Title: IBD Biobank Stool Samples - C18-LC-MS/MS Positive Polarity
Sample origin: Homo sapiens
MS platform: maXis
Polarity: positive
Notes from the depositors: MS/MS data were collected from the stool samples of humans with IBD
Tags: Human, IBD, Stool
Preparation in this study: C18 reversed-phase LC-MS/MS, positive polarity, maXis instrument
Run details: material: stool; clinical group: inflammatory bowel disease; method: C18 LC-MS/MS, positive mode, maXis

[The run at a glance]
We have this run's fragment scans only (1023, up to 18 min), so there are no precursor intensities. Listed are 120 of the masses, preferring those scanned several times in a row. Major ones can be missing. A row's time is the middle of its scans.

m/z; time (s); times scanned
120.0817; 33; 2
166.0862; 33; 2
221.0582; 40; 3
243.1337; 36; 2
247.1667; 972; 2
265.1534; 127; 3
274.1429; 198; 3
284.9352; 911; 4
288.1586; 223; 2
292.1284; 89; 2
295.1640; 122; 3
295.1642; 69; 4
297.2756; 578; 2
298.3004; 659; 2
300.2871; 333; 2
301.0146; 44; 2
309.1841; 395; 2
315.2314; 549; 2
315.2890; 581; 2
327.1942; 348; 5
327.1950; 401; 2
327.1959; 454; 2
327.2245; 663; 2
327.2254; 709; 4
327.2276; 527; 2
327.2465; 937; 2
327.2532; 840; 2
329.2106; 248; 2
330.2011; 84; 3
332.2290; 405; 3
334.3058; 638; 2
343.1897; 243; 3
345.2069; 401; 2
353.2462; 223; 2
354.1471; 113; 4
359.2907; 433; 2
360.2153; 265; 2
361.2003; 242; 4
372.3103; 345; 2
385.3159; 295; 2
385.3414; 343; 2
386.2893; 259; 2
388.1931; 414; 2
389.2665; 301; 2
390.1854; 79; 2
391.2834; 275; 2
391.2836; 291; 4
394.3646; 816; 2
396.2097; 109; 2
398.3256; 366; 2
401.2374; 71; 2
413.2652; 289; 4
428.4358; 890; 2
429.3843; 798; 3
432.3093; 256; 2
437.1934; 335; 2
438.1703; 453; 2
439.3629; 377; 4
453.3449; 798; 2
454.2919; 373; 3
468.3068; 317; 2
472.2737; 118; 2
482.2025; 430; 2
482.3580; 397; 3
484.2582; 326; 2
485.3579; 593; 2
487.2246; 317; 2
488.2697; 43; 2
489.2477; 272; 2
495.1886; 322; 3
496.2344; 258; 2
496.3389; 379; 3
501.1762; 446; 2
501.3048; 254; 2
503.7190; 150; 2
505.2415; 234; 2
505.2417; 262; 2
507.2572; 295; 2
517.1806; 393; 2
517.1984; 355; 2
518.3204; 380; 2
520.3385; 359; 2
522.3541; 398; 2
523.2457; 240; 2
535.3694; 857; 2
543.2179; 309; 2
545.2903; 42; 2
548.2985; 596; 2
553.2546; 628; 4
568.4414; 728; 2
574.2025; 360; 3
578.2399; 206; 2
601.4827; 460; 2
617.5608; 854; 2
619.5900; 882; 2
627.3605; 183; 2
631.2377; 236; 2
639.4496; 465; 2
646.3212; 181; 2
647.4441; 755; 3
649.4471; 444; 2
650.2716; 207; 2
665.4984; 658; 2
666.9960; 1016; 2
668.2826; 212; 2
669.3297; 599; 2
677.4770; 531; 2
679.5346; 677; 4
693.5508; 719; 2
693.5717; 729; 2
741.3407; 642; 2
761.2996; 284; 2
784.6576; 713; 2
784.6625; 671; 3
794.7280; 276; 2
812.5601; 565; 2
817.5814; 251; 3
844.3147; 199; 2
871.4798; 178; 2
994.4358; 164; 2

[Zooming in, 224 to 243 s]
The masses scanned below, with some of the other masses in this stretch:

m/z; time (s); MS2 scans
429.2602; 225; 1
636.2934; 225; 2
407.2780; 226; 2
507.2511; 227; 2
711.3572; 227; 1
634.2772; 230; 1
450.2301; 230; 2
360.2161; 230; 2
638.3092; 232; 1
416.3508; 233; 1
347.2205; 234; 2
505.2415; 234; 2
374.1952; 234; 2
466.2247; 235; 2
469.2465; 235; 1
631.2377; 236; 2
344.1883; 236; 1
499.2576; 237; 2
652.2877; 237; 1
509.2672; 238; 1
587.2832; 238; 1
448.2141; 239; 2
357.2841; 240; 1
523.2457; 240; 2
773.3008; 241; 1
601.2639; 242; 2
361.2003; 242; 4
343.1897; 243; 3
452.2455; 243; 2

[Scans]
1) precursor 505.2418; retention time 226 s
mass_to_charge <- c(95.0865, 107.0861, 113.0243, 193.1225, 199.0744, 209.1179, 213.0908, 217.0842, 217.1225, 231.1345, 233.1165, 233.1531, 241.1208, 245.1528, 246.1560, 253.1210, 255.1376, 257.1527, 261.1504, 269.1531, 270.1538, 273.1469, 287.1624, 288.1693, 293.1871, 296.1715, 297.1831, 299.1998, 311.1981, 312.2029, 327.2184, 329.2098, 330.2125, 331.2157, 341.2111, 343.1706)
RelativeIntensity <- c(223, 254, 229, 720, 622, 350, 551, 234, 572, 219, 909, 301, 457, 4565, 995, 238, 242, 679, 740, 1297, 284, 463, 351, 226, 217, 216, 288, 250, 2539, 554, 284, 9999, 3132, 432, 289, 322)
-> Best ion formula, uncertain: C27H37O9+. Confidence 0.71.
Assigned peaks:
  329.2098 = C21H29O3+
  311.1981 = C21H27O2+
  273.1469 = C17H21O3+
  269.1531 = C18H21O2+
  257.1527 = C17H21O2+
  245.1528 = C16H21O2+
  241.1208 = C16H17O2+
  233.1165 = C14H17O3+
  217.1225 = C14H17O2+
  213.0908 = C14H13O2+
  199.0744 = C13H11O2+
  193.1225 = C12H17O2+

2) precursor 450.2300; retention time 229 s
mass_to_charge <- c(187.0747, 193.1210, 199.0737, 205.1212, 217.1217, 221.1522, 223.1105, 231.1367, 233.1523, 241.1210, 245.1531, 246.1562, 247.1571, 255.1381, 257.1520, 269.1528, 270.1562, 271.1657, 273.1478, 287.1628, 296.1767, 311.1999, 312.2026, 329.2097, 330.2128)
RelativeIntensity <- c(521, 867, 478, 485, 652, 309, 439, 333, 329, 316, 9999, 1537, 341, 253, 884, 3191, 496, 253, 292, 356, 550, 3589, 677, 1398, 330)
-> Best ion formula, uncertain: C24H36NO5S+. Confidence 0.62.
Assigned peaks:
  329.2097 = C21H29O3+
  269.1528 = C18H21O2+
  257.1520 = C17H21O2+
  245.1531 = C16H21O2+
  223.1105 = C16H15O+
  217.1217 = C14H17O2+
  205.1212 = C13H17O2+
  199.0737 = C13H11O2+
  193.1210 = C12H17O2+
  187.0747 = C12H11O2+

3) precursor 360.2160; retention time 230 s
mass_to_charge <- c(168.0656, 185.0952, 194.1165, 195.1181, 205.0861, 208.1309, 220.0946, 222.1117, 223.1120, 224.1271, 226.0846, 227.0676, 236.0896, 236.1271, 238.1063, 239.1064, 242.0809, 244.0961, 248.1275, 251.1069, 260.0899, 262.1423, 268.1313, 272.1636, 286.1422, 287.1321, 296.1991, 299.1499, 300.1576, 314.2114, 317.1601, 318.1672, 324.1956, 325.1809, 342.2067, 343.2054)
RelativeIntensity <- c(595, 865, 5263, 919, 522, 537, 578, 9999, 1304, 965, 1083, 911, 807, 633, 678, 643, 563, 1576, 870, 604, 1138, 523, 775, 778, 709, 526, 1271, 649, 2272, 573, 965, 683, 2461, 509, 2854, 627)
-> Composition C21H30NO4+; not identified further. Confidence 0.90.
Assigned peaks:
  342.2067 = C21H28NO3+ (loss of H2O)
  324.1956 = C21H26NO2+ (loss of 2 H2O)
  318.1672 = C18H24NO4+ (loss of C3H6)
  314.2114 = C20H28NO2+ (loss of CH2O2)
  300.1576 = C18H22NO3+ (loss of C3H8O)
  296.1991 = C20H26NO+ (loss of CH2O2 + H2O)
  286.1422 = C17H20NO3+ (loss of C4H10O)
  272.1636 = C17H22NO2+ (loss of C4H8O2)
  262.1423 = C15H20NO3+ (loss of C6H10O)
  260.0899 = C14H14NO4+
  248.1275 = C14H18NO3+
  244.0961 = C14H14NO3+
  238.1063 = C12H16NO4+
  236.1271 = C13H18NO3+
  236.0896 = C12H14NO4+
  224.1271 = C12H18NO3+
  222.1117 = C12H16NO3+
  220.0946 = C12H14NO3+
  208.1309 = C12H18NO2+
  205.0861 = C12H13O3+
  194.1165 = C11H16NO2+
  185.0952 = C13H13O+
  168.0656 = C8H10NO3+

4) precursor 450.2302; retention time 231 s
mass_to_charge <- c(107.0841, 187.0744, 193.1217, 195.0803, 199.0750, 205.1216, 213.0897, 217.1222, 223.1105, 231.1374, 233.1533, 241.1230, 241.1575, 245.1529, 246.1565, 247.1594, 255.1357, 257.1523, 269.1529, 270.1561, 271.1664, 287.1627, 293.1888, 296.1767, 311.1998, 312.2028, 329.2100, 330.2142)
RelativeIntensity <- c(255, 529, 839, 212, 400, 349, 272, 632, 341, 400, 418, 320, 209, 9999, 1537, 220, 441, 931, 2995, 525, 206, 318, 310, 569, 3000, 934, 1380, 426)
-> Best ion formula, uncertain: C24H36NO5S+. Confidence 0.62.
Assigned peaks:
  329.2100 = C21H29O3+
  311.1998 = C21H27O2+
  269.1529 = C18H21O2+
  257.1523 = C17H21O2+
  255.1357 = C17H19O2+
  245.1529 = C16H21O2+
  233.1533 = C15H21O2+
  231.1374 = C15H19O2+
  217.1222 = C14H17O2+
  199.0750 = C13H11O2+
  193.1217 = C12H17O2+
  187.0744 = C12H11O2+

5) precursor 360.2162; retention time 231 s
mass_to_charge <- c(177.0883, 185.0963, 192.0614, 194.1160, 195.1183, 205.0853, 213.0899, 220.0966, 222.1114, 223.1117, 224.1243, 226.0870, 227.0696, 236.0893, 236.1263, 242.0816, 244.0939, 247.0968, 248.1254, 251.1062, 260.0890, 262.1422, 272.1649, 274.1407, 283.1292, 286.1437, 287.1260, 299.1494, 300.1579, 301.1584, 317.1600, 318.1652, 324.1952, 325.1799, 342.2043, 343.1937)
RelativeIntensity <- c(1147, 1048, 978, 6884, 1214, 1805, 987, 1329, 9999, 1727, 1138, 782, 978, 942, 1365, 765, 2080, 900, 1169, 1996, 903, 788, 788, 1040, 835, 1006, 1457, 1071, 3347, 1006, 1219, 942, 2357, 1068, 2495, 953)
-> Composition C21H30NO4+; not identified further. Confidence 0.90.
Assigned peaks:
  342.2043 = C21H28NO3+ (loss of H2O)
  325.1799 = C21H25O3+ (loss of H2O + NH3)
  324.1952 = C21H26NO2+ (loss of 2 H2O)
  317.1600 = C18H23NO4+•
  300.1579 = C18H22NO3+ (loss of C3H8O)
  299.1494 = C18H21NO3+•
  287.1260 = C17H19O4+ (loss of C4H11N)
  286.1437 = C17H20NO3+ (loss of C4H10O)
  283.1292 = C18H19O3+
  274.1407 = C16H20NO3+ (loss of C5H10O)
  272.1649 = C17H22NO2+ (loss of C4H8O2)
  262.1422 = C15H20NO3+ (loss of C6H10O)
  260.0890 = C14H14NO4+
  248.1254 = C14H18NO3+
  247.0968 = C14H15O4+
  244.0939 = C14H14NO3+
  236.1263 = C13H18NO3+
  236.0893 = C12H14NO4+
  222.1114 = C12H16NO3+
  220.0966 = C12H14NO3+
  213.0899 = C14H13O2+
  205.0853 = C12H13O3+
  194.1160 = C11H16NO2+
  185.0963 = C13H13O+

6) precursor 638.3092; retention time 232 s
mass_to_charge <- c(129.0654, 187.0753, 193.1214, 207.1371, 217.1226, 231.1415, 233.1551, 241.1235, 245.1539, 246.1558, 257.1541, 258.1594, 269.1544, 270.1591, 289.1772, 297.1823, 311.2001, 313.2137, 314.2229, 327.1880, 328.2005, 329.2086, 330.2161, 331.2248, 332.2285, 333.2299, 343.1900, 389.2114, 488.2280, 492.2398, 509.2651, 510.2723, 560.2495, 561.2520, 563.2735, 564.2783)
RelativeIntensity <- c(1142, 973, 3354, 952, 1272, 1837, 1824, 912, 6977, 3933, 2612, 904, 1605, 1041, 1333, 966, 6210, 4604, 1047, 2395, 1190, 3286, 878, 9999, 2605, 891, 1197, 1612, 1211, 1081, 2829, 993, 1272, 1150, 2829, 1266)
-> Neutral losses: C2H5NO2 to 563.2735, C5H7NO3 to 509.2651. No formula scored well. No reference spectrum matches.

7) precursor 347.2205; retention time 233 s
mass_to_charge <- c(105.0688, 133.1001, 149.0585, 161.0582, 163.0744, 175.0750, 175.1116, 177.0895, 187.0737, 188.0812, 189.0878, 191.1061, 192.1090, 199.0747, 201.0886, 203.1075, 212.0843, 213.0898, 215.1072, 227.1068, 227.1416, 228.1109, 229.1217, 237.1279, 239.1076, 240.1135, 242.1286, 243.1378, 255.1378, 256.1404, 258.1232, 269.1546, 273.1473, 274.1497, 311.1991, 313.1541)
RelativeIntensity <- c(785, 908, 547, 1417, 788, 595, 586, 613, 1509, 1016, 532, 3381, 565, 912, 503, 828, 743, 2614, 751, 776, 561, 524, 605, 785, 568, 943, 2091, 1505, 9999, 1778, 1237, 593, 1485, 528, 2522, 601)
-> Best ion formula, uncertain: C21H31O4+. Confidence 0.69.
Chance of each structure for C21H30O4 [M+H]+:
  CCC(O)CCc1cc(O)c2c(c1)OC(C)(C)C1CCC(CO)=CC21: 0.18
  C=C(C)C1CCC(CO)=CC1c1c(O)cc(CCCC(C)O)cc1O: 0.10
  not listed: 0.72
Assigned peaks:
  311.1991 = C21H27O2+ (loss of 2 H2O)
  273.1473 = C17H21O3+ (loss of C4H10O)
  258.1232 = C16H18O3+•
  243.1378 = C16H19O2+
  242.1286 = C16H18O2+•
  229.1217 = C15H17O2+
  227.1416 = C16H19O+
  201.0886 = C13H13O2+
  191.1061 = C12H15O2+
  188.0812 = C12H12O2+•
  187.0737 = C12H11O2+
  177.0895 = C11H13O2+
  175.1116 = C12H15O+
  175.0750 = C11H11O2+
  163.0744 = C10H11O2+
  161.0582 = C10H9O2+
  149.0585 = C9H9O2+
  133.1001 = C10H13+
  105.0688 = C8H9+

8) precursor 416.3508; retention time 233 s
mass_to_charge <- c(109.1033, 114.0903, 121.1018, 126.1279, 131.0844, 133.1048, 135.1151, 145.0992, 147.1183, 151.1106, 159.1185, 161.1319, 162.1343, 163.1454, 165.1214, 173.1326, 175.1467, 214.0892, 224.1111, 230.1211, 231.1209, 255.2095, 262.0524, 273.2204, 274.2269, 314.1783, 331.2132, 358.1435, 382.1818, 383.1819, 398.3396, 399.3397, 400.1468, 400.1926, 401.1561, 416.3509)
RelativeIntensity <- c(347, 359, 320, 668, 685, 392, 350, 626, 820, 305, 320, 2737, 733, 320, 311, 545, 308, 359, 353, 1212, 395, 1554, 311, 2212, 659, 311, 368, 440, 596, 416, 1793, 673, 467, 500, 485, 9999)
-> Tentatively Tomatidine, CC1CCC2(NC1)OC1CC3C4CCC5CC(O)CCC5(C)C4CCC3(C)C1C2C (C27H45NO2, [M+H]+). Confidence 0.56.
Chance of each structure for C27H45NO2 [M+H]+:
  Tomatidine, CC1CCC2(NC1)OC1CC3C4CCC5CC(O)CCC5(C)C4CCC3(C)C1C2C: 0.56
  C=C(CN)CCC1OC2CC3C4CCC5CC(O)CCC5(C)C4CCC3(C)C2C1C: 0.06
  not listed: 0.38
Assigned peaks:
  416.3509 = precursor
  398.3396 = C27H44NO+ (loss of H2O)
  274.2269 = C19H30O+•
  273.2204 = C19H29O+
  255.2095 = C19H27+
  175.1467 = C13H19+
  173.1326 = C13H17+
  161.1319 = C12H17+
  151.1106 = C10H15O+
  145.0992 = C11H13+
  135.1151 = C10H15+
  131.0844 = C10H11+
  126.1279 = C8H16N+
  114.0903 = C6H12NO+

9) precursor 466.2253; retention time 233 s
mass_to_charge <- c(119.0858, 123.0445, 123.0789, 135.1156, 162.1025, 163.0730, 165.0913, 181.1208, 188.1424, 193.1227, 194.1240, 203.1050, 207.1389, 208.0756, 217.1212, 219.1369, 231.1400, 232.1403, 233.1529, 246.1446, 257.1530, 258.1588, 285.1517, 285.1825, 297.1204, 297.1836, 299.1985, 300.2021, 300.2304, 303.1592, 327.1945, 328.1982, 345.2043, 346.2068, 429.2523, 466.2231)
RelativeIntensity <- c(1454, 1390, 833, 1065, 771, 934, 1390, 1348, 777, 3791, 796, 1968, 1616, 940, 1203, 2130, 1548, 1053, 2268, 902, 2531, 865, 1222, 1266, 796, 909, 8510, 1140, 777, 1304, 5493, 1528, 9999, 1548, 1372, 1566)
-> Best ion formula, uncertain: C24H36NO6S+. Confidence 0.84.
Assigned peaks:
  466.2231 = precursor
  345.2043 = C21H29O4+
  327.1945 = C21H27O3+
  300.2304 = C20H30NO+
  299.1985 = C20H27O2+
  297.1836 = C20H25O2+
  285.1825 = C19H25O2+
  285.1517 = C15H25O3S+
  257.1530 = C17H21O2+
  233.1529 = C15H21O2+
  231.1400 = C12H23O2S+
  219.1369 = C14H19O2+
  217.1212 = C14H17O2+
  208.0756 = C14H10NO+
  207.1389 = C10H23O2S+
  203.1050 = C13H15O2+
  193.1227 = C12H17O2+
  188.1424 = C13H18N+
  181.1208 = C11H17O2+
  165.0913 = C10H13O2+
  135.1156 = C10H15+
  123.0789 = C8H11O+
  123.0445 = C7H7O2+
  119.0858 = C9H11+

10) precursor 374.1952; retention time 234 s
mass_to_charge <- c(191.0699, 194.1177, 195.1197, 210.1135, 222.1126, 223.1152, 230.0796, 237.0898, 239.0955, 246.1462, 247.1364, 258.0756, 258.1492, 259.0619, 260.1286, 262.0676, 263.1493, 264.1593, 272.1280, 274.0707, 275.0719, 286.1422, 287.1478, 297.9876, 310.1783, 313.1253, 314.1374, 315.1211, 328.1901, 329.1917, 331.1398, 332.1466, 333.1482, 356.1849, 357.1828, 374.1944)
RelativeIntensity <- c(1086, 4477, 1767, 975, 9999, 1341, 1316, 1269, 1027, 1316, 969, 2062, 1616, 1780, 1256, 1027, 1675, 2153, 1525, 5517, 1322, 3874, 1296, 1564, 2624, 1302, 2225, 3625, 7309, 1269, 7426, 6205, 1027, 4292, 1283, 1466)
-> Likely formula C21H27NO5 ([M+H]+, ion C21H28NO5+). Confidence 0.89.
Assigned peaks:
  374.1944 = precursor
  356.1849 = C21H26NO4+ (loss of H2O)
  332.1466 = C18H22NO5+ (loss of C3H6)
  331.1398 = C18H21NO5+•
  328.1901 = C20H26NO3+ (loss of CH2O2)
  315.1211 = C18H19O5+ (loss of C3H9N)
  314.1374 = C18H20NO4+ (loss of C3H8O)
  310.1783 = C20H24NO2+ (loss of CH2O2 + H2O)
  286.1422 = C17H20NO3+ (loss of C4H8O2)
  274.0707 = C14H12NO5+
  272.1280 = C16H18NO3+
  264.1593 = C15H22NO3+
  263.1493 = C15H21NO3+•
  262.0676 = C13H12NO5+
  260.1286 = C15H18NO3+
  258.1492 = C16H20NO2+
  258.0756 = C14H12NO4+
  246.1462 = C15H20NO2+
  230.0796 = C13H12NO3+
  222.1126 = C12H16NO3+
  194.1177 = C11H16NO2+
  191.0699 = C11H11O3+

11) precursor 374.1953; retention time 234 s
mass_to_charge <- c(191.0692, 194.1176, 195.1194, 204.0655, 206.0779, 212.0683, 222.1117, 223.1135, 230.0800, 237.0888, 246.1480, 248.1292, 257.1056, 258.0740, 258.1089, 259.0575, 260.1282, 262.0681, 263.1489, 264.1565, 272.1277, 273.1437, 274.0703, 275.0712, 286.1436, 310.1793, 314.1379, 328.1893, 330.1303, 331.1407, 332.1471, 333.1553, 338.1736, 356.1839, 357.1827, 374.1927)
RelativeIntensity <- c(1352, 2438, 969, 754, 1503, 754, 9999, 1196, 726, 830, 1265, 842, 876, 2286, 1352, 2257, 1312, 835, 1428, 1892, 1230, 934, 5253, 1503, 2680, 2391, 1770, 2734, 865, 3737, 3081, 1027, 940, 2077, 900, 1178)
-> Likely formula C21H27NO5 ([M+H]+, ion C21H28NO5+). Confidence 0.89.
Assigned peaks:
  374.1927 = precursor
  356.1839 = C21H26NO4+ (loss of H2O)
  338.1736 = C21H24NO3+ (loss of 2 H2O)
  333.1553 = C18H23NO5+•
  332.1471 = C18H22NO5+ (loss of C3H6)
  331.1407 = C18H21NO5+•
  330.1303 = C18H20NO5+ (loss of C3H8)
  328.1893 = C20H26NO3+ (loss of CH2O2)
  314.1379 = C18H20NO4+ (loss of C3H8O)
  310.1793 = C20H24NO2+ (loss of CH2O2 + H2O)
  286.1436 = C17H20NO3+ (loss of C4H8O2)
  274.0703 = C14H12NO5+
  272.1277 = C16H18NO3+
  264.1565 = C15H22NO3+
  263.1489 = C15H21NO3+•
  262.0681 = C13H12NO5+
  260.1282 = C15H18NO3+
  259.0575 = C14H11O5+
  258.0740 = C14H12NO4+
  246.1480 = C15H20NO2+
  230.0800 = C13H12NO3+
  222.1117 = C12H16NO3+
  212.0683 = C13H10NO2+
  204.0655 = C11H10NO3+
  194.1176 = C11H16NO2+
  191.0692 = C11H11O3+

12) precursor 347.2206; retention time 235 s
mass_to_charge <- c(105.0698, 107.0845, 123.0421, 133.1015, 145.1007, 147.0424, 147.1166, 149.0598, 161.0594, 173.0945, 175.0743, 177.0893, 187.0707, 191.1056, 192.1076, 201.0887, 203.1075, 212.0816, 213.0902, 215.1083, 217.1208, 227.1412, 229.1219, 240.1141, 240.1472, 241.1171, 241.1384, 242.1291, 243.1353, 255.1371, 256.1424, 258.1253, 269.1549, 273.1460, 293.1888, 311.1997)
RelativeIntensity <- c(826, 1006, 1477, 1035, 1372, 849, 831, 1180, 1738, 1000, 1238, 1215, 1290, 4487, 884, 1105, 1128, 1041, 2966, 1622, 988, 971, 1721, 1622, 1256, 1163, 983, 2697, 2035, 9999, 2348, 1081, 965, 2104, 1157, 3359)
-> Best ion formula, uncertain: C21H31O4+. Confidence 0.69.
Chance of each structure for C21H30O4 [M+H]+:
  CCC(O)CCc1cc(O)c2c(c1)OC(C)(C)C1CCC(CO)=CC21: 0.17
  C=C(C)C1CCC(CO)=CC1c1c(O)cc(CCCC(C)O)cc1O: 0.10
  not listed: 0.73
Assigned peaks:
  311.1997 = C21H27O2+ (loss of 2 H2O)
  293.1888 = C21H25O+ (loss of 3 H2O)
  273.1460 = C17H21O3+ (loss of C4H10O)
  258.1253 = C16H18O3+•
  243.1353 = C16H19O2+
  242.1291 = C16H18O2+•
  229.1219 = C15H17O2+
  227.1412 = C16H19O+
  217.1208 = C14H17O2+
  201.0887 = C13H13O2+
  191.1056 = C12H15O2+
  177.0893 = C11H13O2+
  175.0743 = C11H11O2+
  173.0945 = C12H13O+
  161.0594 = C10H9O2+
  149.0598 = C9H9O2+
  147.1166 = C11H15+
  147.0424 = C9H7O2+
  145.1007 = C11H13+
  133.1015 = C10H13+
  107.0845 = C8H11+
  105.0698 = C8H9+

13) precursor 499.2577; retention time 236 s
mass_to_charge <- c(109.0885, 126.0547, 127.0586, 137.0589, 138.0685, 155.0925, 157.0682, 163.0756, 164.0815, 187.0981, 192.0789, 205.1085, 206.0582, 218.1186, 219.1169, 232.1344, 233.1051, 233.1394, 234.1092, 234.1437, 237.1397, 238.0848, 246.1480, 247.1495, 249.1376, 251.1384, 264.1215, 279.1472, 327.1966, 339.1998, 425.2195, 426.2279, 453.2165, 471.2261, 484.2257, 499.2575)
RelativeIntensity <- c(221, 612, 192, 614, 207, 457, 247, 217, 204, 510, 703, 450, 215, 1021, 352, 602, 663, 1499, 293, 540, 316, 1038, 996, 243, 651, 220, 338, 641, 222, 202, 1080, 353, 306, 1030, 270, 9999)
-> Neutral losses: C2H4 to 471.2261, C2H6O to 453.2165. No formula scored well. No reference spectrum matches.

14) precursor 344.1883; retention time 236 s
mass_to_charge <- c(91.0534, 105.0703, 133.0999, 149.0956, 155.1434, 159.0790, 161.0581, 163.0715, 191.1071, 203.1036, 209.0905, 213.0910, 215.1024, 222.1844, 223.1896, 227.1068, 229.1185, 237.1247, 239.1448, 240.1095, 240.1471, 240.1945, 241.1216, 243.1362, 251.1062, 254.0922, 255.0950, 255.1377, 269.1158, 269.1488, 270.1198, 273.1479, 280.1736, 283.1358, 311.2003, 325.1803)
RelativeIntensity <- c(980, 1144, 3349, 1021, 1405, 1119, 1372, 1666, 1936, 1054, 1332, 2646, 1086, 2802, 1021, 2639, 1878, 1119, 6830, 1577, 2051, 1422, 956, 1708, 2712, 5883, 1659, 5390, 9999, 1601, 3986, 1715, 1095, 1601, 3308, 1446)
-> Fragments with one fitting formula: 155.1434 C10H19O+, 133.0999 C10H13+, 105.0703 C8H9+, 91.0534 C7H7+. No formula scored well. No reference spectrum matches.

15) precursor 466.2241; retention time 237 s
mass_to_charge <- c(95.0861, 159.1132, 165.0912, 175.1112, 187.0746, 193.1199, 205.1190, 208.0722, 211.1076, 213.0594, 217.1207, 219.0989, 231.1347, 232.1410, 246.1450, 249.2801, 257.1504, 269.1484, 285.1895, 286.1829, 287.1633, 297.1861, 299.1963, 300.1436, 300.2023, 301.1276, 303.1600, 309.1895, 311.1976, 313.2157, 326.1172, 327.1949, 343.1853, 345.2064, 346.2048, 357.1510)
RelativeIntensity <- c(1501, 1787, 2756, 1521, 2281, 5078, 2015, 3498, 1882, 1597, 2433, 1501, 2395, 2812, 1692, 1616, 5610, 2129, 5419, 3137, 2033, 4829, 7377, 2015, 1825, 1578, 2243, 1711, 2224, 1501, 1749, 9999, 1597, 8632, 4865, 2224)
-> Likely formula C24H35NO6S ([M+H]+, ion C24H36NO6S+). This scan alone may not settle the call. Confidence 0.78.
Chance of each structure for C24H35NO6S [M+H]+:
  CCCCCc1cc(O)c2c(c1)OC(C)(C)C1CCC(C(=O)O)C(SCC(N)C(=O)O)C21 (in silico): 0.10
  not listed: 0.90
Assigned peaks:
  357.1510 = C21H25O3S+
  346.2048 = C17H32NO4S+
  326.1172 = C16H22O5S+•
  311.1976 = C21H27O2+
  309.1895 = C17H27NO4+•
  303.1600 = C15H27O4S+
  301.1276 = C17H19NO4+•
  297.1861 = C17H29O2S+
  287.1633 = C18H23O3+
  286.1829 = C15H28NO2S+
  257.1504 = C17H21O2+
  219.0989 = C13H15O3+
  217.1207 = C14H17O2+
  213.0594 = C13H11NS+•
  208.0722 = C11H12O4+•
  193.1199 = C12H17O2+
  187.0746 = C12H11O2+
  175.1112 = C12H15O+
  165.0912 = C10H13O2+
  95.0861 = C7H11+

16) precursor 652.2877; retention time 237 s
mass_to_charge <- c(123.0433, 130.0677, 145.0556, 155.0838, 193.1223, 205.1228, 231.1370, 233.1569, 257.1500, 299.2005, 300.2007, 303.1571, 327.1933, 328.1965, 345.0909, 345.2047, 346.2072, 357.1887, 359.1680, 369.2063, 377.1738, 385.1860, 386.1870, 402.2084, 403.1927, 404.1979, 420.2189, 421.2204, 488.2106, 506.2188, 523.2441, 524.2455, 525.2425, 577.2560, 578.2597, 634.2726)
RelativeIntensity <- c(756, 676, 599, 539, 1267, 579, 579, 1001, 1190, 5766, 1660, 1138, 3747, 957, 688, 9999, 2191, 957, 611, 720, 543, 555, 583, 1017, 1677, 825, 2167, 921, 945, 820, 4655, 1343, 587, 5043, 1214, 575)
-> Likely formula C31H45N3O10S ([M+H]+, ion C31H46N3O10S+). Confidence 0.95.
Chance of each structure for C31H45N3O10S [M+H]+:
  CCCCCc1cc(O)c2c(c1)OC(C)(C)C1CCC(C(=O)O)C(SCC(NC(=O)CCC(N)C(=O)O)C(=O)NCC(=O)O)C21 (in silico): 0.07
  CCCCCc1cc(O)c2c(c1)OC(C)(C)C1CC(SCC(NC(=O)CCC(N)C(=O)O)C(=O)NCC(=O)O)C(C(=O)O)CC21 (in silico): 0.05
  not listed: 0.88
Assigned peaks:
  634.2726 = C31H44N3O9S+ (loss of H2O)
  577.2560 = C29H41N2O8S+ (loss of C2H5NO2)
  523.2441 = C26H39N2O7S+
  506.2188 = C26H36NO7S+
  386.1870 = C21H28N3O2S+
  345.2047 = C21H29O4+
  303.1571 = C18H23O4+
  233.1569 = C12H25O2S+
  231.1370 = C15H19O2+
  193.1223 = C12H17O2+
  155.0838 = C12H11+
  130.0677 = C6H12NS+
  123.0433 = C7H7O2+

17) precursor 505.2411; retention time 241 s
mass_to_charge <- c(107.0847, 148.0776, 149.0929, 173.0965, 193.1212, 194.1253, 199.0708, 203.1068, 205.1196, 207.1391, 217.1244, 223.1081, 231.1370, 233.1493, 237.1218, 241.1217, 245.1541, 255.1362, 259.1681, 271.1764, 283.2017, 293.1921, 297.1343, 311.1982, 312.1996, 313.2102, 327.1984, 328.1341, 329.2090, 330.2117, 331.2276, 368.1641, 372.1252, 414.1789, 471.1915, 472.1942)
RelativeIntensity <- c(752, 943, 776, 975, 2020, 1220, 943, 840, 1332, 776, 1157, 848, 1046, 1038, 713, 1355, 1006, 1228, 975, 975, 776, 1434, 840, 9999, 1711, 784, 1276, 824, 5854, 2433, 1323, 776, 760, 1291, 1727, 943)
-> Best ion formula, uncertain: C27H37O9+. Confidence 0.53.
Assigned peaks:
  414.1789 = C27H26O4+•
  329.2090 = C21H29O3+
  311.1982 = C21H27O2+
  293.1921 = C14H29O6+
  259.1681 = C17H23O2+
  255.1362 = C17H19O2+
  245.1541 = C16H21O2+
  241.1217 = C16H17O2+
  231.1370 = C15H19O2+
  205.1196 = C13H17O2+
  203.1068 = C13H15O2+
  193.1212 = C12H17O2+
  173.0965 = C12H13O+
  107.0847 = C8H11+

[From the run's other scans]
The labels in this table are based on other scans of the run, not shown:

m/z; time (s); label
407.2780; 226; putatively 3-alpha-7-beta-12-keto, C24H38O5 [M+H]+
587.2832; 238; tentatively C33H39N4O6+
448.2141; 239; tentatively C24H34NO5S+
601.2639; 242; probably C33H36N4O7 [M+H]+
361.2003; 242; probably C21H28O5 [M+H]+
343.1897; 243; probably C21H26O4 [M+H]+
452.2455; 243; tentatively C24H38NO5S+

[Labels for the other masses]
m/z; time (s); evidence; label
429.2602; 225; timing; probably [M+Na]+ of the molecule that gives 407.2780 (putatively 3-alpha-7-beta-12-keto)
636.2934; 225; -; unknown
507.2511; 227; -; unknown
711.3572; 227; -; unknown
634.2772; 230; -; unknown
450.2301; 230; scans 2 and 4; tentatively C24H36NO5S+
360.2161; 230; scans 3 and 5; C21H30NO4+
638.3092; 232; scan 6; unknown
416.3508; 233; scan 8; tentatively Tomatidine, C27H45NO2 [M+H]+
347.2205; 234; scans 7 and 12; tentatively C21H31O4+
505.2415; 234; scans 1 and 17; tentatively C27H37O9+
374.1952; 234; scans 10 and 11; probably C21H27NO5 [M+H]+
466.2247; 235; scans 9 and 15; probably C24H35NO6S [M+H]+
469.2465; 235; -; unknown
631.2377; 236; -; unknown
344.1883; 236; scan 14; unknown
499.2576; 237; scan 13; unknown
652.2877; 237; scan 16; probably C31H45N3O10S [M+H]+
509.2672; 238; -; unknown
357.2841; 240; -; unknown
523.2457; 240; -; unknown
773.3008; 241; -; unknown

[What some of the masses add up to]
- At 226 s, 2 masses probably come from one molecule, putatively 3-alpha-7-beta-12-keto (C24H38O5): 407.2780 [M+H]+ and 429.2602 [M+Na]+.